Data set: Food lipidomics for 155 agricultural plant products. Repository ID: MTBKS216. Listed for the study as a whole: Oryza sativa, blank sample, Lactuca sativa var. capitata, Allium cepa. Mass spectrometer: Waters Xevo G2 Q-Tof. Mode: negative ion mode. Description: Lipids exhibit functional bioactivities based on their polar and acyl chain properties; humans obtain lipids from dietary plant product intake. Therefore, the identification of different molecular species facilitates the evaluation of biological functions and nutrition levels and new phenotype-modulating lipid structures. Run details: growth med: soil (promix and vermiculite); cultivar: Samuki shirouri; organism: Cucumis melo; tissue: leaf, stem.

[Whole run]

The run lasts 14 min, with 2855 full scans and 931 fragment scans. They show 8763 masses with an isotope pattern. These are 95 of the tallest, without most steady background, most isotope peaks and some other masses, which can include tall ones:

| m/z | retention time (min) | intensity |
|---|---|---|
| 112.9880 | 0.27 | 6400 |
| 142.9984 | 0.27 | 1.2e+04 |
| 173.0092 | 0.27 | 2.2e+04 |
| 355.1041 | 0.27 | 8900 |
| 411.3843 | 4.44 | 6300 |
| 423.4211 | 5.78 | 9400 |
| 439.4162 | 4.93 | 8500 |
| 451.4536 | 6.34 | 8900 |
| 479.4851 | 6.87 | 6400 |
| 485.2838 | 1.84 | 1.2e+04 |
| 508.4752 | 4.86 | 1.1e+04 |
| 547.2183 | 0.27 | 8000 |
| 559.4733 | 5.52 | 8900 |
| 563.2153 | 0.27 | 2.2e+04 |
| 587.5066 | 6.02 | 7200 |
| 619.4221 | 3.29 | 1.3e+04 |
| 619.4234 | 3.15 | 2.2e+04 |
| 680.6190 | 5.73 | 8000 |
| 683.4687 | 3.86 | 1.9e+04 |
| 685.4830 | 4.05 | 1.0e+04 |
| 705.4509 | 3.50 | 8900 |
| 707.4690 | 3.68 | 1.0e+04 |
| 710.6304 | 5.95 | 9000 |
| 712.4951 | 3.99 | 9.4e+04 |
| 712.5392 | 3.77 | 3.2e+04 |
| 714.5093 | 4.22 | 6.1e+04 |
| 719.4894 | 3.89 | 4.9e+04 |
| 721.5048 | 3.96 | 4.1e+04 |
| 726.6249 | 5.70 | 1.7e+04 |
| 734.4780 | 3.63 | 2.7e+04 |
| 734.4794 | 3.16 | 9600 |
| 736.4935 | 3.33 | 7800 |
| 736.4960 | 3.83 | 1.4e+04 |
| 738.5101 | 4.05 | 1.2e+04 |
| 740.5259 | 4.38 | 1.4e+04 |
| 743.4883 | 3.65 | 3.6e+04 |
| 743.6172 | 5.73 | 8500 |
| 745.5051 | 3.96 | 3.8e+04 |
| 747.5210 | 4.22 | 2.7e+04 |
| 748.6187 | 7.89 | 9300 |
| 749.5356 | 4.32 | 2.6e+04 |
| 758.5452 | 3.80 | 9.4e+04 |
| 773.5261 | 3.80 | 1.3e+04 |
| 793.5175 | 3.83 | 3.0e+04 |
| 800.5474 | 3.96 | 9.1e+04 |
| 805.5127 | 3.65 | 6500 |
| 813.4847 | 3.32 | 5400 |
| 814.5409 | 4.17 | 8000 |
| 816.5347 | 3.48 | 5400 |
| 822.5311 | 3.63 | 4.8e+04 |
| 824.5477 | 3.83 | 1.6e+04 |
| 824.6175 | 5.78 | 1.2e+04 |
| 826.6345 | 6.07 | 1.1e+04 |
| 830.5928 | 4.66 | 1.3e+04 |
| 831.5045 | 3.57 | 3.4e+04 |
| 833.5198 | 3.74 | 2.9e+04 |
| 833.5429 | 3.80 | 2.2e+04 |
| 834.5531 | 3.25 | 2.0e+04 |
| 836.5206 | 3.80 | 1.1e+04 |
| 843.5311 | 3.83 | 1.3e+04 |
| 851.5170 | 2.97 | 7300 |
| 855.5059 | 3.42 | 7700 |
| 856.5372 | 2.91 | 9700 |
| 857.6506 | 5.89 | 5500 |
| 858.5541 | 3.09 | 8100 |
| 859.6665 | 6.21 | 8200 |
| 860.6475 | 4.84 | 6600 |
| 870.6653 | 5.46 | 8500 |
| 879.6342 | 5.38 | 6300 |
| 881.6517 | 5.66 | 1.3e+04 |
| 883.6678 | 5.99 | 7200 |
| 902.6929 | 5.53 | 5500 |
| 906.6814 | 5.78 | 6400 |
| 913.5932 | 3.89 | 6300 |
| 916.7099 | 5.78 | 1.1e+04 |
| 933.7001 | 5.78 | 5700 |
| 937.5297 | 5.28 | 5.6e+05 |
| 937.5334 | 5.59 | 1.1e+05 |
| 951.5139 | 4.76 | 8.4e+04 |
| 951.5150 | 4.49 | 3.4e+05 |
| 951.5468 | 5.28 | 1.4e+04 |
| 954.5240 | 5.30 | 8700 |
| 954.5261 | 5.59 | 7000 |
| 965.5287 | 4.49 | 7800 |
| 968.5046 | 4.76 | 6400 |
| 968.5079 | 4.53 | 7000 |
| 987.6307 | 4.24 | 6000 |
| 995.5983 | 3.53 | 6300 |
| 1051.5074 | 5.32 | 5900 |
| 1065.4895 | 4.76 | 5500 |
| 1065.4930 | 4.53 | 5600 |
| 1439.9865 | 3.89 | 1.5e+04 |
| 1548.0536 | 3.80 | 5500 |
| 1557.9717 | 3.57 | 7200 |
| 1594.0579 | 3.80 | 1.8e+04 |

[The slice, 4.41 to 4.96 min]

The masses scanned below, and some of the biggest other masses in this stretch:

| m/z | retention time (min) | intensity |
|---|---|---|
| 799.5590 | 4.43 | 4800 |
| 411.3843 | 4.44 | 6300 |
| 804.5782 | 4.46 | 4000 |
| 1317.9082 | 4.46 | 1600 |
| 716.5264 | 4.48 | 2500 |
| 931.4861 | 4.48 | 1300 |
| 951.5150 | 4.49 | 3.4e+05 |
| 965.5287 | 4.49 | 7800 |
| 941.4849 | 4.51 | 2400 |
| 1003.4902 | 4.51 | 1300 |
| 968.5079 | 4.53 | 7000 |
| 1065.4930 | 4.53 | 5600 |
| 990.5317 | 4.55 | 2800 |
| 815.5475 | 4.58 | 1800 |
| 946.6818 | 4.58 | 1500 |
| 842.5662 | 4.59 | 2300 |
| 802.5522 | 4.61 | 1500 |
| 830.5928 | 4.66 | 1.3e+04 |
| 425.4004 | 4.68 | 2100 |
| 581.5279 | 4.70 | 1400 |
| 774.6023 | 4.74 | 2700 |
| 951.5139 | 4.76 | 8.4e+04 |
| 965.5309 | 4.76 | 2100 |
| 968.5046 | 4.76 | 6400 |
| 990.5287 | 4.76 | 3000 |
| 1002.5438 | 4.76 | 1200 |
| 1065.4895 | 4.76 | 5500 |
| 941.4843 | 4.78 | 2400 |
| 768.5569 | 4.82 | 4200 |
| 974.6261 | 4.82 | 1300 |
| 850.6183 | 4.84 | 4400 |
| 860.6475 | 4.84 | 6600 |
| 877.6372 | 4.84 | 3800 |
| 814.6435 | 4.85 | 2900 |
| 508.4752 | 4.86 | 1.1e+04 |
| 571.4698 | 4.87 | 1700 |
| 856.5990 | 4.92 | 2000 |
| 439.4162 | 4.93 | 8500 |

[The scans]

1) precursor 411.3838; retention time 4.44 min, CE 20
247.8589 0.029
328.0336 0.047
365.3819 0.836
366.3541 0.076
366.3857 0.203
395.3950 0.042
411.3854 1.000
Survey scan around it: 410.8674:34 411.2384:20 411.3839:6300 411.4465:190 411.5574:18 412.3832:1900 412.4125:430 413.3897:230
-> Composition C26H51O3-; not identified further. Estimated probability 0.97. Likely class: Fatty Acyls. A better scan would help confirm this.
Peaks: 365.3819 C25H49O-; 411.3854 precursor

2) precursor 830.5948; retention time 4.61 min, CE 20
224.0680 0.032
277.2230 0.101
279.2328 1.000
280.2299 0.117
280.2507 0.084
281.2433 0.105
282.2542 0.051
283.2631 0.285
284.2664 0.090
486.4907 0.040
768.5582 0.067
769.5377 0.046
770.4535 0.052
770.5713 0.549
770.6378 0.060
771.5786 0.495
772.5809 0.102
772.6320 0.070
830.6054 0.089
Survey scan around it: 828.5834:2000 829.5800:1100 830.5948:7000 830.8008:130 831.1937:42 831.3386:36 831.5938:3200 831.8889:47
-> Level 3: PC 18:0_18:2 | C44H84NO8P | [M+HCOO]-. Chain lengths come from the fragments; sn-positions and double-bond positions are open.
Peaks: 279.2328 C18H31O2-; 280.2299 C17H30NO2-; 283.2631 C18H35O2-; 486.4907 C30H64NO3-; 768.5582 C43H79NO8P-; 769.5377 C43H78O9P-; 770.5713 C43H81NO8P-; 771.5786 C43H82NO8P-•

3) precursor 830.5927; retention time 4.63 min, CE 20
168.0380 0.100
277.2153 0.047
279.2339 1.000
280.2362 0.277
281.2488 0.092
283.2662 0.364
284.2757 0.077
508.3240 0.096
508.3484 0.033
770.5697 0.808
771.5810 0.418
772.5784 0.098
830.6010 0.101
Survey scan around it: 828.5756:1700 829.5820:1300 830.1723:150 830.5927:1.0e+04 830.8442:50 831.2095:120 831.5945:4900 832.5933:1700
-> Fragments are those of a phosphatidylcholine. Mass fits PC 18:0_18:2, C44H84NO8P, as [M+HCOO]-. Double-bond positions are not determined.
Peaks: 279.2339 C18H31O2-; 281.2488 C18H33O2-; 283.2662 C18H35O2-; 770.5697 C43H81NO8P-; 771.5810 C43H82NO8P-•; 830.6010 precursor

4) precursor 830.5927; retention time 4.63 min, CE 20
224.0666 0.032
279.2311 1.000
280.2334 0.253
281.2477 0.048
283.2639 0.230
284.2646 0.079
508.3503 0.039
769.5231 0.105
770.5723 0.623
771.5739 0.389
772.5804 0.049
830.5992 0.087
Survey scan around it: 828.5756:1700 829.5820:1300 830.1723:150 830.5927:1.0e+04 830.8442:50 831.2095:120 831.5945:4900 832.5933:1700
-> The fragments point to phosphatidylcholine: PC 18:0_18:2, C44H84NO8P, [M+HCOO]-.
Peaks: 281.2477 C18H33O2-; 283.2639 C18H35O2-; 769.5231 C42H76NO9P-•; 770.5723 C43H81NO8P-; 830.5992 precursor

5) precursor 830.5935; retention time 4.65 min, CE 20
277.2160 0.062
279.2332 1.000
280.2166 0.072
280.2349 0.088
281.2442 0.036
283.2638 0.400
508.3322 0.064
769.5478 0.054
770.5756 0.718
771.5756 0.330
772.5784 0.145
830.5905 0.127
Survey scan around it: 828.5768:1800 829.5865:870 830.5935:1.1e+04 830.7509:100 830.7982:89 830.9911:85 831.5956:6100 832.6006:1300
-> phosphatidylcholine; PC 18:0_18:2; C44H84NO8P; [M+HCOO]-. Chain lengths come from the fragments; sn-positions and double-bond positions are open.
Peaks: 277.2160 C18H29O2-; 279.2332 C18H31O2-; 283.2638 C18H35O2-; 770.5756 C43H81NO8P-; 771.5756 C43H82NO8P-•; 830.5905 precursor

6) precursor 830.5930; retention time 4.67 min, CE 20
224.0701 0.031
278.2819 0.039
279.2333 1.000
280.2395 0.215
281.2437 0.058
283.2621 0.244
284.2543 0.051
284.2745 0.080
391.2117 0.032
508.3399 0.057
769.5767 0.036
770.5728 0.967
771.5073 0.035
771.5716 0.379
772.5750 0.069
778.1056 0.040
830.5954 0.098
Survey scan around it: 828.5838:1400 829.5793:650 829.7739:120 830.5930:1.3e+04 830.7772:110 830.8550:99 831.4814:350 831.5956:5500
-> Lipid: PC 18:0_18:2 (C44H84NO8P, [M+HCOO]-). Chain lengths come from the fragments; sn-positions and double-bond positions are open.
Peaks: 279.2333 C18H31O2-; 508.3399 C25H51NO7P-; 770.5728 C43H81NO8P-; 830.5954 precursor

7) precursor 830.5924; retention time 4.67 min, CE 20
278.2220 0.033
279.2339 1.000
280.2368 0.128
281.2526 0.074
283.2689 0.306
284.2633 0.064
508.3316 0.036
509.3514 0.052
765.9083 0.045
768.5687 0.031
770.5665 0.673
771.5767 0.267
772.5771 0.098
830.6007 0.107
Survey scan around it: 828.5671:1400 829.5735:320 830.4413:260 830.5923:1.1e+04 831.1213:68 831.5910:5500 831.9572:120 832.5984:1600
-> Ion C45H85NO10P-, likely [M+HCOO]- of C44H84NO8P; structure open. Estimated probability 0.99. Likely class: Glycerophospholipids.
Peaks: 279.2339 C18H31O2-; 509.3514 C29H49O7-; 771.5767 C43H82NO8P-•; 830.6007 precursor

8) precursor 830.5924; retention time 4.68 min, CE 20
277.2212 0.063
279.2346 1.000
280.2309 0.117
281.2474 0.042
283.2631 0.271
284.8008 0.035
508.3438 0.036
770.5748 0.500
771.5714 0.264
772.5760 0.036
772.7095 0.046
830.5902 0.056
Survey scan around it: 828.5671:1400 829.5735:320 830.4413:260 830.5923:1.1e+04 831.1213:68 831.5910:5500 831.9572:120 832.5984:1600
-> Fragments are those of a phosphatidylcholine. Mass fits PC 18:0_18:2, C44H84NO8P, as [M+HCOO]-. Double-bond positions are not determined.
Peaks: 279.2346 C18H31O2-; 281.2474 C18H33O2-; 283.2631 C18H35O2-; 770.5748 C43H81NO8P-; 830.5902 precursor

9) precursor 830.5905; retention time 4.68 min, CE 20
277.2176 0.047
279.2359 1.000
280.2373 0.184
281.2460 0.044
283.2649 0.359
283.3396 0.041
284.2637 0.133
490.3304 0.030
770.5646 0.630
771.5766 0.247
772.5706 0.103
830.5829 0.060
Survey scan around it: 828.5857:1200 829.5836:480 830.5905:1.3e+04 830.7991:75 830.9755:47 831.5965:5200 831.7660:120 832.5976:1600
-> phosphatidylcholine; PC 18:0_18:2; C44H84NO8P; [M+HCOO]-.
Peaks: 277.2176 C18H29O2-; 283.2649 C18H35O2-; 771.5766 C43H82NO8P-•

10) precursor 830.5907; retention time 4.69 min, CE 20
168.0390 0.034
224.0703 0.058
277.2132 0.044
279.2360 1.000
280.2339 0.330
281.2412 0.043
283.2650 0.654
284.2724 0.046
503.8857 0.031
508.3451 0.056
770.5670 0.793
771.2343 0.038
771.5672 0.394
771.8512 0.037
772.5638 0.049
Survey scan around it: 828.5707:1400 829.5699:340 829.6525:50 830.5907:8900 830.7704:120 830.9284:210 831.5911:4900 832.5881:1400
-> [M+HCOO]- of PC 18:0_18:2, C44H84NO8P (rule-based lipid annotation).
Peaks: 224.0703 C7H15NO5P-; 283.2650 C18H35O2-; 508.3451 C25H51NO7P-; 770.5670 C43H81NO8P-

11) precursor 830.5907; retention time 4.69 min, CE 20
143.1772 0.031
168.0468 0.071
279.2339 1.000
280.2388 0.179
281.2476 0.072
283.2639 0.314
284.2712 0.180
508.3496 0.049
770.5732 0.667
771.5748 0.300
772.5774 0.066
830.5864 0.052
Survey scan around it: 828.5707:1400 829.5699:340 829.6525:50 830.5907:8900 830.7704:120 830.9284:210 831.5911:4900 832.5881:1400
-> phosphatidylcholine; PC 18:0_18:2; C44H84NO8P; [M+HCOO]-.
Peaks: 168.0468 C11H6NO-; 279.2339 C18H31O2-; 281.2476 C18H33O2-; 283.2639 C18H35O2-; 770.5732 C43H81NO8P-; 830.5864 precursor

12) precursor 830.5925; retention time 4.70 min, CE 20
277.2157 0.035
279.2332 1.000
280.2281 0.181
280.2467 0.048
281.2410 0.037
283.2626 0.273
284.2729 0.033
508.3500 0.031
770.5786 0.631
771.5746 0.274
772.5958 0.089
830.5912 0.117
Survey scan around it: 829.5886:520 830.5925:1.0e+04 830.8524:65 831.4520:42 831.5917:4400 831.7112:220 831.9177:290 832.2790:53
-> Lipid: PC 18:0_18:2 (C44H84NO8P, [M+HCOO]-). Double-bond positions are not determined.
Peaks: 279.2332 C18H31O2-; 280.2281 C17H30NO2-; 771.5746 C43H82NO8P-•; 830.5912 precursor

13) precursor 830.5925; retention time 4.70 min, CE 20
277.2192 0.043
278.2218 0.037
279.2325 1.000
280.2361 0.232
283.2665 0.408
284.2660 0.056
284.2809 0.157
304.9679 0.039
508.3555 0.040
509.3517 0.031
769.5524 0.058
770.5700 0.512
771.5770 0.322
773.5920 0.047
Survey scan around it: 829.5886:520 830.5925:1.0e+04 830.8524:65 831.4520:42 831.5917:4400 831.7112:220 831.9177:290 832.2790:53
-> The fragments point to phosphatidylcholine: PC 18:0_18:2, C44H84NO8P, [M+HCOO]-.
Peaks: 277.2192 C18H29O2-; 279.2325 C18H31O2-; 283.2665 C18H35O2-; 770.5700 C43H81NO8P-; 771.5770 C43H82NO8P-•

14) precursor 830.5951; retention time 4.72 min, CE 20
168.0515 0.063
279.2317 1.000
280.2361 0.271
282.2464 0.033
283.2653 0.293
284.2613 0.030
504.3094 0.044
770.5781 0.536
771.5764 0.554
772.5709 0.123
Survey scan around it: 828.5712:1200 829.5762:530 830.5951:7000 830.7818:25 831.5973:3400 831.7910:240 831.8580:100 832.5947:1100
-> PC 18:0_18:2, C44H84NO8P, [M+HCOO]-; phosphatidylcholine by its class-specific fragments. Chain lengths come from the fragments; sn-positions and double-bond positions are open.
Peaks: 168.0515 C4H10NO6-; 279.2317 C18H31O2-; 283.2653 C18H35O2-; 504.3094 C25H47NO7P-; 771.5764 C43H82NO8P-•

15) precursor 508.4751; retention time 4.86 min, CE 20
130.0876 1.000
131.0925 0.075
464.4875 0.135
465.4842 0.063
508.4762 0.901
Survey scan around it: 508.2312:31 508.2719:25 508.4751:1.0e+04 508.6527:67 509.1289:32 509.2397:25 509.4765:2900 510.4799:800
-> Ion C32H62NO3-, likely [M-H]- of C32H63NO3; structure open. Estimated probability 0.98. Likely class: Carboxylic acids and derivatives.
Candidates for C32H63NO3 [M-H]-, with the chance of each: 2-(hexacosanoylamino)-4-methylpentanoic acid, CCCCCCCCCCCCCCCCCCCCCCCCCC(=O)NC(CC(C)C)C(=O)O (in silico), p=16%; 2-(hexacosanoylamino)-3-methylpentanoic acid, CCCCCCCCCCCCCCCCCCCCCCCCCC(=O)NC(C(=O)O)C(C)CC (in silico), p=9%; other, p=75%
Peaks: 130.0876 C6H12NO2-; 464.4875 C31H62NO-; 508.4762 precursor

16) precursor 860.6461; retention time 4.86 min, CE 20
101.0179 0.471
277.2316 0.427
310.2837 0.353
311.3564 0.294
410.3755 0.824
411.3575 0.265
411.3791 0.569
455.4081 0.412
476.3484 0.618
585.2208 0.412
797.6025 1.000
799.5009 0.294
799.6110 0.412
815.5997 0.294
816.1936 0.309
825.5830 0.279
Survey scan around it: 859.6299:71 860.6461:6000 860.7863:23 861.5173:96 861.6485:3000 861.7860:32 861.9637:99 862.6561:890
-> Best ion formula, uncertain: C47H90NO12-. A better scan would help confirm this.

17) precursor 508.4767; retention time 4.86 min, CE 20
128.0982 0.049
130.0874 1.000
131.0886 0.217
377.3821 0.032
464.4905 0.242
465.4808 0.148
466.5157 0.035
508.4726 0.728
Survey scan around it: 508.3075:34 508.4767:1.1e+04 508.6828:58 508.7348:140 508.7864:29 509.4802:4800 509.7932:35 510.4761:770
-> Candidate ion formulas, none certain: C32H62NO3- 0.51. Top candidate: [M-H]- of C32H63NO3.

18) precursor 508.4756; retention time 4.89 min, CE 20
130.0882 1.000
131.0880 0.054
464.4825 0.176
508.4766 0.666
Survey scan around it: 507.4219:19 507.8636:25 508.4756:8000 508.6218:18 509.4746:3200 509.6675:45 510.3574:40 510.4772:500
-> Ion C32H62NO3-, likely [M-H]- of C32H63NO3; structure open. Estimated probability 0.98. Likely class: Carboxylic acids and derivatives.
Candidates for C32H63NO3 [M-H]-, with the chance of each: 2-(hexacosanoylamino)-4-methylpentanoic acid, CCCCCCCCCCCCCCCCCCCCCCCCCC(=O)NC(CC(C)C)C(=O)O (in silico), p=16%; 2-(hexacosanoylamino)-3-methylpentanoic acid, CCCCCCCCCCCCCCCCCCCCCCCCCC(=O)NC(C(=O)O)C(C)CC (in silico), p=9%; other, p=75%
Peaks: 130.0882 C6H12NO2-; 464.4825 C31H62NO-; 508.4766 precursor

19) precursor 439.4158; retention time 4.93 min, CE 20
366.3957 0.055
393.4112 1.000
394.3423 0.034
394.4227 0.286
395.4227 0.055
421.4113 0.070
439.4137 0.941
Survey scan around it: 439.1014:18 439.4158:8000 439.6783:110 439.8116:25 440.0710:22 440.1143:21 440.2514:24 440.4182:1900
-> Composition C28H55O3-; not identified further. Estimated probability 0.98. Likely class: Fatty Acyls. A better scan would help confirm this.
Peaks: 393.4112 C27H53O-; 439.4137 precursor

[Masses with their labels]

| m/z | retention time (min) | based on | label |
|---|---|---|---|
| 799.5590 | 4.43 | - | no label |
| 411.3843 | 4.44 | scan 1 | probably C26H51O3- |
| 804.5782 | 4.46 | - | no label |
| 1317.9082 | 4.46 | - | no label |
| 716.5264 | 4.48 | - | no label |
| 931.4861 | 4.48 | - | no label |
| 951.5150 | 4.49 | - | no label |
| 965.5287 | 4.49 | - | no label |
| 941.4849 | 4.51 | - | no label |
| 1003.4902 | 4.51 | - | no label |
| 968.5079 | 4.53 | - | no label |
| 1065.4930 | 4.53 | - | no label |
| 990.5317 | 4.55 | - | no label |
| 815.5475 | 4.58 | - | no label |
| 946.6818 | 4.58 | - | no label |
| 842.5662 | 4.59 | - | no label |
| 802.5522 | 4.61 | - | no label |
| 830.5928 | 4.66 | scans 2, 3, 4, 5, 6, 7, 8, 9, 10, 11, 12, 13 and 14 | PC 18:0_18:2, C44H84NO8P [M+HCOO]- |
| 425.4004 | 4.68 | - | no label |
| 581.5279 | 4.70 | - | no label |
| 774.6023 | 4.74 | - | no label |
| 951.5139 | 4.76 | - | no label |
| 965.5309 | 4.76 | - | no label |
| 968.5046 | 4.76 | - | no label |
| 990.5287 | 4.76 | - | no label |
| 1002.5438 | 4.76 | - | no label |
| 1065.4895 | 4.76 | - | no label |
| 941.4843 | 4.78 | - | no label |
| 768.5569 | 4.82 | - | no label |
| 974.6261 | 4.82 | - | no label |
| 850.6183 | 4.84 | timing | probably [M+Cl]- of the molecule that gives 860.6475 (tentatively C46H89NO10) |
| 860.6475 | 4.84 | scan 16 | tentatively C47H90NO12-, which with 814.6435, 850.6183 and 877.6372 fits [M+HCOO]- of C46H89NO10 |
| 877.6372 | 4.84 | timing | probably [M+NO3]- of the molecule that gives 860.6475 (tentatively C46H89NO10) |
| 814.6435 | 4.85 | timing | probably [M-H]- of the molecule that gives 860.6475 (tentatively C46H89NO10) |
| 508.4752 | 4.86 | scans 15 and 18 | probably C32H63NO3 [M-H]- |
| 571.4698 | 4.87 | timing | probably [M+NO3]- of the molecule that gives 508.4752 (C32H63NO3) |
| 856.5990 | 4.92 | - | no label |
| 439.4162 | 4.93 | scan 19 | probably C28H55O3- |

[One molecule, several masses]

- At 4.84 min, 4 masses probably come from one molecule, C46H89NO10: 860.6475 [M+HCOO]-, 814.6435 [M-H]-, 850.6183 [M+Cl]- and 877.6372 [M+NO3]-.
- At 4.86 min, 2 masses probably come from one molecule, C32H63NO3: 508.4752 [M-H]- and 571.4698 [M+NO3]-.